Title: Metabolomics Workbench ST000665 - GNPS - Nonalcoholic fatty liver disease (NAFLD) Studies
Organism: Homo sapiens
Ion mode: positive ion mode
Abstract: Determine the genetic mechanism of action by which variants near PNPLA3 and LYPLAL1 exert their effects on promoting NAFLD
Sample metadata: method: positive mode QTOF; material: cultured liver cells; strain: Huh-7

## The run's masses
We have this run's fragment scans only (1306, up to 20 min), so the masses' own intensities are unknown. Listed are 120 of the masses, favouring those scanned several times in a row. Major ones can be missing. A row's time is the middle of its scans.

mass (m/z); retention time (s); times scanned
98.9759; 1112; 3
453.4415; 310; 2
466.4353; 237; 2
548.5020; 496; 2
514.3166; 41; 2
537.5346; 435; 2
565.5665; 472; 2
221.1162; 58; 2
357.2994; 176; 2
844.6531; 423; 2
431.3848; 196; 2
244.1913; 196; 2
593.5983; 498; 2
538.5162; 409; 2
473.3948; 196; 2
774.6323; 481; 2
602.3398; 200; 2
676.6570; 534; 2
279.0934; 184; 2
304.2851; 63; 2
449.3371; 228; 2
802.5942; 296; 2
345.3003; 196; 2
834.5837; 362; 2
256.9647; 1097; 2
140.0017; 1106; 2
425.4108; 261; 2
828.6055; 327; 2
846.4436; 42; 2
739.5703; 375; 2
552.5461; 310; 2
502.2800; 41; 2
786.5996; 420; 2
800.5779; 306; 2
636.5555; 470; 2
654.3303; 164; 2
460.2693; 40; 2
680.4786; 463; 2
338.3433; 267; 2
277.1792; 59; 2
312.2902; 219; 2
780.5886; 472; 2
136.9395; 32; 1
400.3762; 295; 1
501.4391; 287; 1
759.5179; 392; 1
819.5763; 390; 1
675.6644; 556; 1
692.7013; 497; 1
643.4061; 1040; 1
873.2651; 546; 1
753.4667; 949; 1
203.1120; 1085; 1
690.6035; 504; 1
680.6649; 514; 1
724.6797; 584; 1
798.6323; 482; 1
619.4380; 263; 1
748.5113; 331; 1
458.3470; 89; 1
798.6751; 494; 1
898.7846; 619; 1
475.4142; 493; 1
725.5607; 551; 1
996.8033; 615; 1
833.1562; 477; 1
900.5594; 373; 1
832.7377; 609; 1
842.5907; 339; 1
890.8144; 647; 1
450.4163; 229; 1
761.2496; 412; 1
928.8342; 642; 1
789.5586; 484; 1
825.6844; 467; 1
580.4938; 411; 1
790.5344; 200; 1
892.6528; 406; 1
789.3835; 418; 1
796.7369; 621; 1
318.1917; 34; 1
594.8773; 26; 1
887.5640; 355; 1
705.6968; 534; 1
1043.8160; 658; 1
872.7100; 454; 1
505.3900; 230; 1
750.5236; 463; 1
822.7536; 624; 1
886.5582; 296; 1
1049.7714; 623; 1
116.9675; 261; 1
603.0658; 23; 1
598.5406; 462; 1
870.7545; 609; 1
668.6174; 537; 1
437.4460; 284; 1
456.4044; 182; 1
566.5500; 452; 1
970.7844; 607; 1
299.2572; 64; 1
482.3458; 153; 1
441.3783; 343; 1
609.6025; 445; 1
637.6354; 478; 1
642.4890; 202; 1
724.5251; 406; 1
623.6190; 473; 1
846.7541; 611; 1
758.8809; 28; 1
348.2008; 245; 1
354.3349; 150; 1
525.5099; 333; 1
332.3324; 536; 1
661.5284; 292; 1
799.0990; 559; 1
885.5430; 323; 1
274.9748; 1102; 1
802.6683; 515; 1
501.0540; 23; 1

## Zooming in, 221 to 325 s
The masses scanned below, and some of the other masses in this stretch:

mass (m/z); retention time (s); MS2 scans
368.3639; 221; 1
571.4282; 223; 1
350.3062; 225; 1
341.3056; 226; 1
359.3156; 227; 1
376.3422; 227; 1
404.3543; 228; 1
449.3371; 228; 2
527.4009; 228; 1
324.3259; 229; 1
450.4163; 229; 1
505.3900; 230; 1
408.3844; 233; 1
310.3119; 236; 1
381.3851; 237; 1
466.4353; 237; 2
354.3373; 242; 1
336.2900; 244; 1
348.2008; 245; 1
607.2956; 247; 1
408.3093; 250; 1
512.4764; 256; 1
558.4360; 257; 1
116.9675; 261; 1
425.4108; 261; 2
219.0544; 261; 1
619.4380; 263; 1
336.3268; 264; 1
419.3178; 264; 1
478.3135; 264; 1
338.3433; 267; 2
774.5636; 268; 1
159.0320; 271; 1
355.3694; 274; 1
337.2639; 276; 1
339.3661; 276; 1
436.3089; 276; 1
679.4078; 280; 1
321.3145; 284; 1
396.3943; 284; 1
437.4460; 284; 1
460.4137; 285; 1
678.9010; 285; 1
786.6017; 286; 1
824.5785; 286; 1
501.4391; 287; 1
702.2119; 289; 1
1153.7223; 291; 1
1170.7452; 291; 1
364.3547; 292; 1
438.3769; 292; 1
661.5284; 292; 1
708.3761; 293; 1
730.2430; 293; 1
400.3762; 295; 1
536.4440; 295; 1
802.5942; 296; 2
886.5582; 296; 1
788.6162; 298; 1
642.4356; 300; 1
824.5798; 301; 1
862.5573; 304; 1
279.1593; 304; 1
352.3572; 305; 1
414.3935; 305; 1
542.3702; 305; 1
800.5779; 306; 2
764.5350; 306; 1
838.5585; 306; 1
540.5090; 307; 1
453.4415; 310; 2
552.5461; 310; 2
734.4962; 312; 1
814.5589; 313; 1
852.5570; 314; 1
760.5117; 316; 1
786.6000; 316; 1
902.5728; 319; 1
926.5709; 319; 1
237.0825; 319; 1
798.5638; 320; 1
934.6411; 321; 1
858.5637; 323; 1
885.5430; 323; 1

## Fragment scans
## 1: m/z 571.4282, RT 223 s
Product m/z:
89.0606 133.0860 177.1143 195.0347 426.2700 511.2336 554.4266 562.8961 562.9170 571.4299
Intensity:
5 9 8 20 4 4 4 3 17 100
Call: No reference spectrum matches. Formula: undetermined. Low-mass fragments fit 89.0606 C4H9O2+.

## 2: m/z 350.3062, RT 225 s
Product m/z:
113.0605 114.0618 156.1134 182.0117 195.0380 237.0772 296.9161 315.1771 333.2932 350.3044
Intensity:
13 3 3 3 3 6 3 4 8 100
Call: Best ion formula, uncertain: C22H40NO2+.

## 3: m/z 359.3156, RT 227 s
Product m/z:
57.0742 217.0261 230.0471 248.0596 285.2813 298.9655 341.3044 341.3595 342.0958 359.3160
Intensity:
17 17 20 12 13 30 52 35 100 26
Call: Best ion formula, uncertain: C21H43O4+.

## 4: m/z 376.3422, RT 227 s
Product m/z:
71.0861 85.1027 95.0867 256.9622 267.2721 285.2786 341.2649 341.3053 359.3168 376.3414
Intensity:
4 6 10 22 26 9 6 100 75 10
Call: Best ion formula, uncertain: C21H46NO4+. This ion alone may not settle the call.
Assigned peaks: 376.3414 C21H46NO4+ (precursor); 359.3168 C21H43O4+ (loss of NH3); 341.3053 C21H41O3+ (loss of H2O + NH3); 285.2786 C18H37O2+ (loss of C3H9NO2); 95.0867 C7H11+; 71.0861 C5H11+

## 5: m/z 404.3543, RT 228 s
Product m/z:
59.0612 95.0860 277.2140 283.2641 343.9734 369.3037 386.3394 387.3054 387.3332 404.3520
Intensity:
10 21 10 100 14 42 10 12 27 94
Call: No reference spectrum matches. Candidate ion formulas, none certain: C26H46NO2+, score 0.11. Low-mass fragments fit 95.0860 C7H11+, 59.0612 C2H7N2+.

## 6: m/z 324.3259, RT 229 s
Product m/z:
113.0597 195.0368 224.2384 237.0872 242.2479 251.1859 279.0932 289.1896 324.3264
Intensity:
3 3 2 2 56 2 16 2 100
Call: Best ion formula, uncertain: C21H42NO+.
Assigned peaks: 324.3264 C21H42NO+ (precursor); 242.2479 C15H32NO+ (loss of C6H10); 224.2384 C15H30N+

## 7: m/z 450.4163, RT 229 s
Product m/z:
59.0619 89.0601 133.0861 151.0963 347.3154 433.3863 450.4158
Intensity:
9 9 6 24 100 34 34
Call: Best ion formula, uncertain: C25H56NO5+.
Assigned peaks: 450.4158 C25H56NO5+ (precursor); 347.3154 C20H43O4+; 151.0963 C6H15O4+

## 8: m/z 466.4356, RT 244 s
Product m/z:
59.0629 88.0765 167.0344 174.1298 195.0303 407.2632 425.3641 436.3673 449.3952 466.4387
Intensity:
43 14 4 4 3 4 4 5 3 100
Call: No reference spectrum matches. Formula: undetermined. Low-mass fragments fit 88.0765 C4H10NO+.

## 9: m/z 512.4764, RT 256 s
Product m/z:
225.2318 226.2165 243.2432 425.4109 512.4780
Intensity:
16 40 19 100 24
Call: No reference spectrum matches. Candidate ion formulas, none certain: C30H62N3O3+, score 0.64. Top candidate: [M+H]+ of C30H61N3O3. If C30H62N3O3+: peaks explained: 425.4109 C26H53N2O2+, 243.2432 C14H31N2O+, 226.2165 C14H28NO+, 225.2318 C14H29N2+.

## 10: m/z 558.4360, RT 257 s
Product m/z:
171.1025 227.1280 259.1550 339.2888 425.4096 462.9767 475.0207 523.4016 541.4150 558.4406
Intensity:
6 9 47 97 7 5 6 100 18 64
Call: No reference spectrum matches. Formula: undetermined. Losses from the precursor: H2O + NH3 to 523.4016. Low-mass fragments fit 171.1025 C9H15O3+.

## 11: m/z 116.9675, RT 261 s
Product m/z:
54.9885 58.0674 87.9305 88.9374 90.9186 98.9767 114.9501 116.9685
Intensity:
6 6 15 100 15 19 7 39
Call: Likely inorganic or metal-containing ion.

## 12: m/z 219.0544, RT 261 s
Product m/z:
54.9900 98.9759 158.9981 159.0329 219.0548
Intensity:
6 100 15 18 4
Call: Likely metal adduct ion.

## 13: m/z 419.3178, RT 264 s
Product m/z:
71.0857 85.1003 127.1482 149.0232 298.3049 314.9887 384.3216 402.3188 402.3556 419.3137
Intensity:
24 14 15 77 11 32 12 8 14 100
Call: Best ion formula, uncertain: C26H43O4+.
Assigned peaks: 419.3137 C26H43O4+ (precursor); 149.0232 C8H5O3+; 127.1482 C9H19+; 85.1003 C6H13+; 71.0857 C5H11+
Structure candidates for C26H42O4 [M+H]+, most likely first: 2-(15-methylheptadecoxycarbonyl)benzoic acid, CCC(C)CCCCCCCCCCCCCCOC(=O)c1ccccc1C(=O)O 10%; bis(3,4,4-trimethylhexyl) benzene-1,2-dicarboxylate, CCC(C)(C)C(C)CCOC(=O)c1ccccc1C(=O)OCCC(C)C(C)(C)CC 5%; Diisononyl phthalate, CC(C)CCCCCCOC(=O)c1ccccc1C(=O)OCCCCCCC(C)C 4%; bis(4,5,5-trimethylhexyl) benzene-1,2-dicarboxylate, CC(CCCOC(=O)c1ccccc1C(=O)OCCCC(C)C(C)(C)C)C(C)(C)C 3%; Octyl decyl phthalate, CCCCCCCCCCOC(=O)c1ccccc1C(=O)OCCCCCCCC 3%; none of these 75%

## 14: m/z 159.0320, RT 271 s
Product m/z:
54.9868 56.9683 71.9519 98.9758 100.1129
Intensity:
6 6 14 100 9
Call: Likely inorganic or metal-containing ion.

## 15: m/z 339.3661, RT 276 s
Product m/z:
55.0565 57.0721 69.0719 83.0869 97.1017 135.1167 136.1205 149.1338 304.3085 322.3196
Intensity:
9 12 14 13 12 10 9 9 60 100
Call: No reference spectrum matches. Formula: undetermined. Low-mass fragments fit 135.1167 C10H15+, 97.1017 C7H13+.

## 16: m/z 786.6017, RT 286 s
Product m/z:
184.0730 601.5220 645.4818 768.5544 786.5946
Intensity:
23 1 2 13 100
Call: PC 36:2, C44H84NO8P, [M+H]+; phosphatidylcholine by its class-specific fragments. Sum composition; the individual chains are not resolved.
Assigned peaks: 786.5946 C44H85NO8P+ (precursor); 601.5220 C39H69O4+; 184.0730 C5H15NO4P+

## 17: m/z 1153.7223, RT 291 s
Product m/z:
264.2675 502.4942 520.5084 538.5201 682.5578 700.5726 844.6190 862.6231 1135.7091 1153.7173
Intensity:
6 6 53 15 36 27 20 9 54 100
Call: Tentatively GM3 d18:1/16:0, CCCCCCCCCCCCCC=CC(O)C(COC1OC(CO)C(OC2OC(CO)C(O)C(OC3(C(=O)O)CC(O)C(NC(C)=O)C(C(O)C(O)CO)O3)C2O)C(O)C1O)NC(=O)CCCCCCCCCCCCCCC or a related isomer (C57H104N2O21, [M+H]+).
Assigned peaks: 1153.7173 C57H105N2O21+ (precursor); 1135.7091 C57H103N2O20+ (loss of H2O); 862.6231 C46H88NO13+; 844.6190 C46H86NO12+; 700.5726 C40H78NO8+; 682.5578 C44H74O5+•; 264.2675 C18H34N+

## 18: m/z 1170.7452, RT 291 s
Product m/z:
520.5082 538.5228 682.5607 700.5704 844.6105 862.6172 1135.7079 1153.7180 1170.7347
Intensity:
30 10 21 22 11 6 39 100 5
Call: Appears at about the same time as scan 17, and the two masses fit one molecule, C57H104N2O21, as [M+H]+ there and [M+NH4]+ here. So this ion is probably C57H108N3O21+.
Assigned peaks: 1153.7180 C57H105N2O21+ (loss of NH3); 1135.7079 C57H103N2O20+ (loss of H2O + NH3); 700.5704 C40H78NO8+
Structure candidates for C57H104N2O21 [M+NH4]+, most likely first: GM3 d18:1/16:0, CCCCCCCCCCCCCC=CC(O)C(COC1OC(CO)C(OC2OC(CO)C(O)C(OC3(C(=O)O)CC(O)C(NC(C)=O)C(C(O)C(O)CO)O3)C2O)C(O)C1O)NC(=O)CCCCCCCCCCCCCCC 43%; none of these 57%

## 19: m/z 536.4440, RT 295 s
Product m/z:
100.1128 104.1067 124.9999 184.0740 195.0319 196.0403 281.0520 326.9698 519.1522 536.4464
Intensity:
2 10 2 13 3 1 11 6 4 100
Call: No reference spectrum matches. Formula: undetermined. Low-mass fragments fit 104.1067 C5H14NO+, 100.1128 C6H14N+.

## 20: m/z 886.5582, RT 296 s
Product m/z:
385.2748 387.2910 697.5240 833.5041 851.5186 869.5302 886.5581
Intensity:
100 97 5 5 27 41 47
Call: C50H81NO10P+; most likely C50H77O10P as [M+NH4]+. No structure assigned. Likely class: Glycerophospholipids.
Assigned peaks: 886.5581 C50H81NO10P+ (precursor); 869.5302 C50H78O10P+ (loss of NH3); 851.5186 C50H76O9P+ (loss of H2O + NH3); 387.2910 C25H39O3+; 385.2748 C25H37O3+

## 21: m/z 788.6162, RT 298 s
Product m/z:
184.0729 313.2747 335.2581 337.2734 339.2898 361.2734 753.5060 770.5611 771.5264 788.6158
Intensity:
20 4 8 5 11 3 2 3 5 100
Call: phosphatidylcholine; PC 36:1; C44H86NO8P; [M+H]+. Sum composition; the individual chains are not resolved.
Assigned peaks: 788.6158 C44H87NO8P+ (precursor); 361.2734 C23H37O3+; 339.2898 C21H39O3+; 337.2734 C21H37O3+; 335.2581 C21H35O3+; 313.2747 C19H37O3+; 184.0729 C5H15NO4P+

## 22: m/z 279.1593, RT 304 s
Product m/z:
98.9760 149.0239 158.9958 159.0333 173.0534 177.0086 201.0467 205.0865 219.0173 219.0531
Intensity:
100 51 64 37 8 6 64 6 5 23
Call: Probably not a sample metabolite as such: calcium adduct ion, CaC10H27N2O4+.

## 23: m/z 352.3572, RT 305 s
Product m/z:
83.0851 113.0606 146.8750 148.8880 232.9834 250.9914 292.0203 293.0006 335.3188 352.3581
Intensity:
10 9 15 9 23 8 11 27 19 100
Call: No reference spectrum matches. Formula: undetermined. Low-mass fragments fit 113.0606 C6H9O2+, 83.0851 C6H11+.

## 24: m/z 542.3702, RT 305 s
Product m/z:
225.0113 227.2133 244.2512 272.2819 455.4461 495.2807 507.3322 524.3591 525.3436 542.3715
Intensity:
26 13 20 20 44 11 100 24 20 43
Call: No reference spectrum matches. Formula: undetermined. Losses from the precursor: NH3 to 525.3436, H2O to 524.3591, H2O + NH3 to 507.3322.

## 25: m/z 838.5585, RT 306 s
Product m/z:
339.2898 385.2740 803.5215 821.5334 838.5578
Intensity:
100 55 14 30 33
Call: Best ion formula, uncertain: C46H81NO10P+.
Assigned peaks: 838.5578 C46H81NO10P+ (precursor); 821.5334 C46H78O10P+ (loss of NH3); 803.5215 C46H76O9P+ (loss of H2O + NH3); 339.2898 C21H39O3+

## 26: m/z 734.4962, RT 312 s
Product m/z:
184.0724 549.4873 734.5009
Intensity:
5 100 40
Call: Level 3: PS 32:1 | C38H72NO10P | [M+H]+.
Assigned peaks: 734.5009 C38H73NO10P+ (precursor); 549.4873 C35H65O4+

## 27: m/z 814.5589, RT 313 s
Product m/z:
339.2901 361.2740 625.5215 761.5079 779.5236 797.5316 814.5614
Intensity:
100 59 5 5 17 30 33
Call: C44H81NO10P+; most likely C44H77O10P as [M+NH4]+. No structure assigned. Likely class: Glycerophospholipids.
Assigned peaks: 814.5614 C44H81NO10P+ (precursor); 797.5316 C44H78O10P+ (loss of NH3); 779.5236 C44H76O9P+ (loss of H2O + NH3); 761.5079 C44H74O8P+ (loss of 2 H2O + NH3); 361.2740 C23H37O3+; 339.2901 C21H39O3+

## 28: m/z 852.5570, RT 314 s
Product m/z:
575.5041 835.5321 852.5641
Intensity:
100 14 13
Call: C43H83NO13P+; most likely C43H79O13P as [M+NH4]+. No structure assigned.
Assigned peaks: 852.5641 C43H83NO13P+ (precursor); 835.5321 C43H80O13P+ (loss of NH3); 575.5041 C37H67O4+

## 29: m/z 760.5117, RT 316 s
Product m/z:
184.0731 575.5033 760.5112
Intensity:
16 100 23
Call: Lipid: PS 34:2 (C40H74NO10P, [M+H]+). Only the total of carbons and double bonds is known.
Assigned peaks: 760.5112 C40H75NO10P+ (precursor); 575.5033 C37H67O4+

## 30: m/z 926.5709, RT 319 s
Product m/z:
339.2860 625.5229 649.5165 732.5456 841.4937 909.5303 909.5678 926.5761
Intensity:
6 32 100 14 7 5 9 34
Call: [M+NH4]+ of PI 40:7, C49H81O13P (rule-based lipid annotation). Only the total of carbons and double bonds is known.
Assigned peaks: 926.5761 C49H85NO13P+ (precursor); 841.4937 C44H74O13P+ (loss of C5H11N); 625.5229 C41H69O4+

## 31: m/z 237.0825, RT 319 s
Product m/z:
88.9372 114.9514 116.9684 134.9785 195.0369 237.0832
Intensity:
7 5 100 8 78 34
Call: Likely inorganic or metal-containing ion.

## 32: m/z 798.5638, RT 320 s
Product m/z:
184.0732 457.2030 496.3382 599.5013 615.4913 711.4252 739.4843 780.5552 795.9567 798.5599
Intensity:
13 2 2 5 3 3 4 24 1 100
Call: Best ion formula, uncertain: C44H81NO9P+.
Assigned peaks: 798.5599 C44H81NO9P+ (precursor); 780.5552 C44H79NO8P+ (loss of H2O); 615.4913 C39H68O3P+; 599.5013 C39H67O4+; 496.3382 C24H51NO7P+; 184.0732 C5H15NO4P+

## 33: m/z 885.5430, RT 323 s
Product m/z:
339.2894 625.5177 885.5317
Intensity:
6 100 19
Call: C47H82O13P+; most likely C47H81O13P as [M+H]+. No structure assigned.
Assigned peaks: 339.2894 C21H39O3+

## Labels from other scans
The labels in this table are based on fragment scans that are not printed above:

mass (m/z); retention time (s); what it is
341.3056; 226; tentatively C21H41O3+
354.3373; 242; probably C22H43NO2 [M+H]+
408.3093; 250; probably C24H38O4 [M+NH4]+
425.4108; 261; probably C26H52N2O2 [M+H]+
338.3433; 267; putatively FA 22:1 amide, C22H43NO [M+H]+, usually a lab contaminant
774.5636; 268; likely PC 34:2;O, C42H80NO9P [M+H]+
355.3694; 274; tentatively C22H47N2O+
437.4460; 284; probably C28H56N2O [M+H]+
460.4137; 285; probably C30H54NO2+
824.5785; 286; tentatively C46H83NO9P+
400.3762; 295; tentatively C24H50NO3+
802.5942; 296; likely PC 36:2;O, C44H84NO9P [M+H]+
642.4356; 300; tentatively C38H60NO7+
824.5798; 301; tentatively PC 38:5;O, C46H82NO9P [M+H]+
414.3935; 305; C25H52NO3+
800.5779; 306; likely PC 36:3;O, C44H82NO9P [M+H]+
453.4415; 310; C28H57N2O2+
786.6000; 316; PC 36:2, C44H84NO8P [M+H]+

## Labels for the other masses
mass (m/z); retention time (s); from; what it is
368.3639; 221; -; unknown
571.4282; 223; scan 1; unknown
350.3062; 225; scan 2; tentatively C22H40NO2+
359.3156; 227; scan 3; tentatively C21H43O4+
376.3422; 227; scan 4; tentatively C21H46NO4+
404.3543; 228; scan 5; unknown
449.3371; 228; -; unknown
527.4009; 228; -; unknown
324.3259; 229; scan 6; tentatively C21H42NO+
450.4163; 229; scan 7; tentatively C25H56NO5+
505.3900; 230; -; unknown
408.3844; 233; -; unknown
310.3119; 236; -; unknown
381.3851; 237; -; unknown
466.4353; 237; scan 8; unknown
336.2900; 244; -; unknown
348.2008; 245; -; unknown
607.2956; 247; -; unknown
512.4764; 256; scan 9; unknown
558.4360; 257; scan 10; unknown
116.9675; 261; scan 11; probably an inorganic or metal-containing ion
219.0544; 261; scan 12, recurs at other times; probably a metal adduct ion (perhaps background, or a peak's tail)
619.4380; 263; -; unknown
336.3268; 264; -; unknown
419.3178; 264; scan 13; tentatively C26H43O4+
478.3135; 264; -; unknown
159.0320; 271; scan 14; probably an inorganic or metal-containing ion
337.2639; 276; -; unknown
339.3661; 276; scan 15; unknown
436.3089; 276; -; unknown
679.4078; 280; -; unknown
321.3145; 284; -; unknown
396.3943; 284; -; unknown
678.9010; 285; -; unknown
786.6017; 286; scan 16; PC 36:2, C44H84NO8P [M+H]+
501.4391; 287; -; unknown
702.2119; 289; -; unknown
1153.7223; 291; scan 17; tentatively GM3 d18:1/16:0 or an isomer, C57H104N2O21 [M+H]+
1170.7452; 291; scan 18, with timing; probably [M+NH4]+ of the molecule that gives 1153.7223 (tentatively GM3 d18:1/16:0 or an isomer)
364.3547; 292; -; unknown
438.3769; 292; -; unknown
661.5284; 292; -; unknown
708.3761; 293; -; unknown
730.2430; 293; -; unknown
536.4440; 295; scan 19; unknown
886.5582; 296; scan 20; probably C50H77O10P [M+NH4]+
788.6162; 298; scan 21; PC 36:1, C44H86NO8P [M+H]+
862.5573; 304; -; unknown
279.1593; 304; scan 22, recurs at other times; probably a calcium adduct ion (perhaps background, or a peak's tail)
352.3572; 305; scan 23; unknown
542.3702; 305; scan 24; unknown
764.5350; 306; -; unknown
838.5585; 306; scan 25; tentatively C46H81NO10P+
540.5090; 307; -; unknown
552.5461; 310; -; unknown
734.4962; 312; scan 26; PS 32:1, C38H72NO10P [M+H]+
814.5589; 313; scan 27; probably C44H77O10P [M+NH4]+
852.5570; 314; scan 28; probably C43H79O13P [M+NH4]+
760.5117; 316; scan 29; PS 34:2, C40H74NO10P [M+H]+
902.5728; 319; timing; probably [M+NH4]+ of the molecule that gives 885.5430 (C47H81O13P)
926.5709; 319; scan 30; PI 40:7, C49H81O13P [M+NH4]+
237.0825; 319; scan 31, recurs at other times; probably an inorganic or metal-containing ion (perhaps background, or a peak's tail)
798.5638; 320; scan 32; tentatively C44H81NO9P+
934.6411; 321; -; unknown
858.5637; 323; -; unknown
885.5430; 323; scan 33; probably C47H81O13P [M+H]+

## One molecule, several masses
- At 291 s, 2 masses probably come from one molecule, tentatively GM3 d18:1/16:0 or an isomer (C57H104N2O21): 1153.7223 [M+H]+ and 1170.7452 [M+NH4]+.
- At 323 s, 2 masses probably come from one molecule, C47H81O13P: 885.5430 [M+H]+ and 902.5728 [M+NH4]+.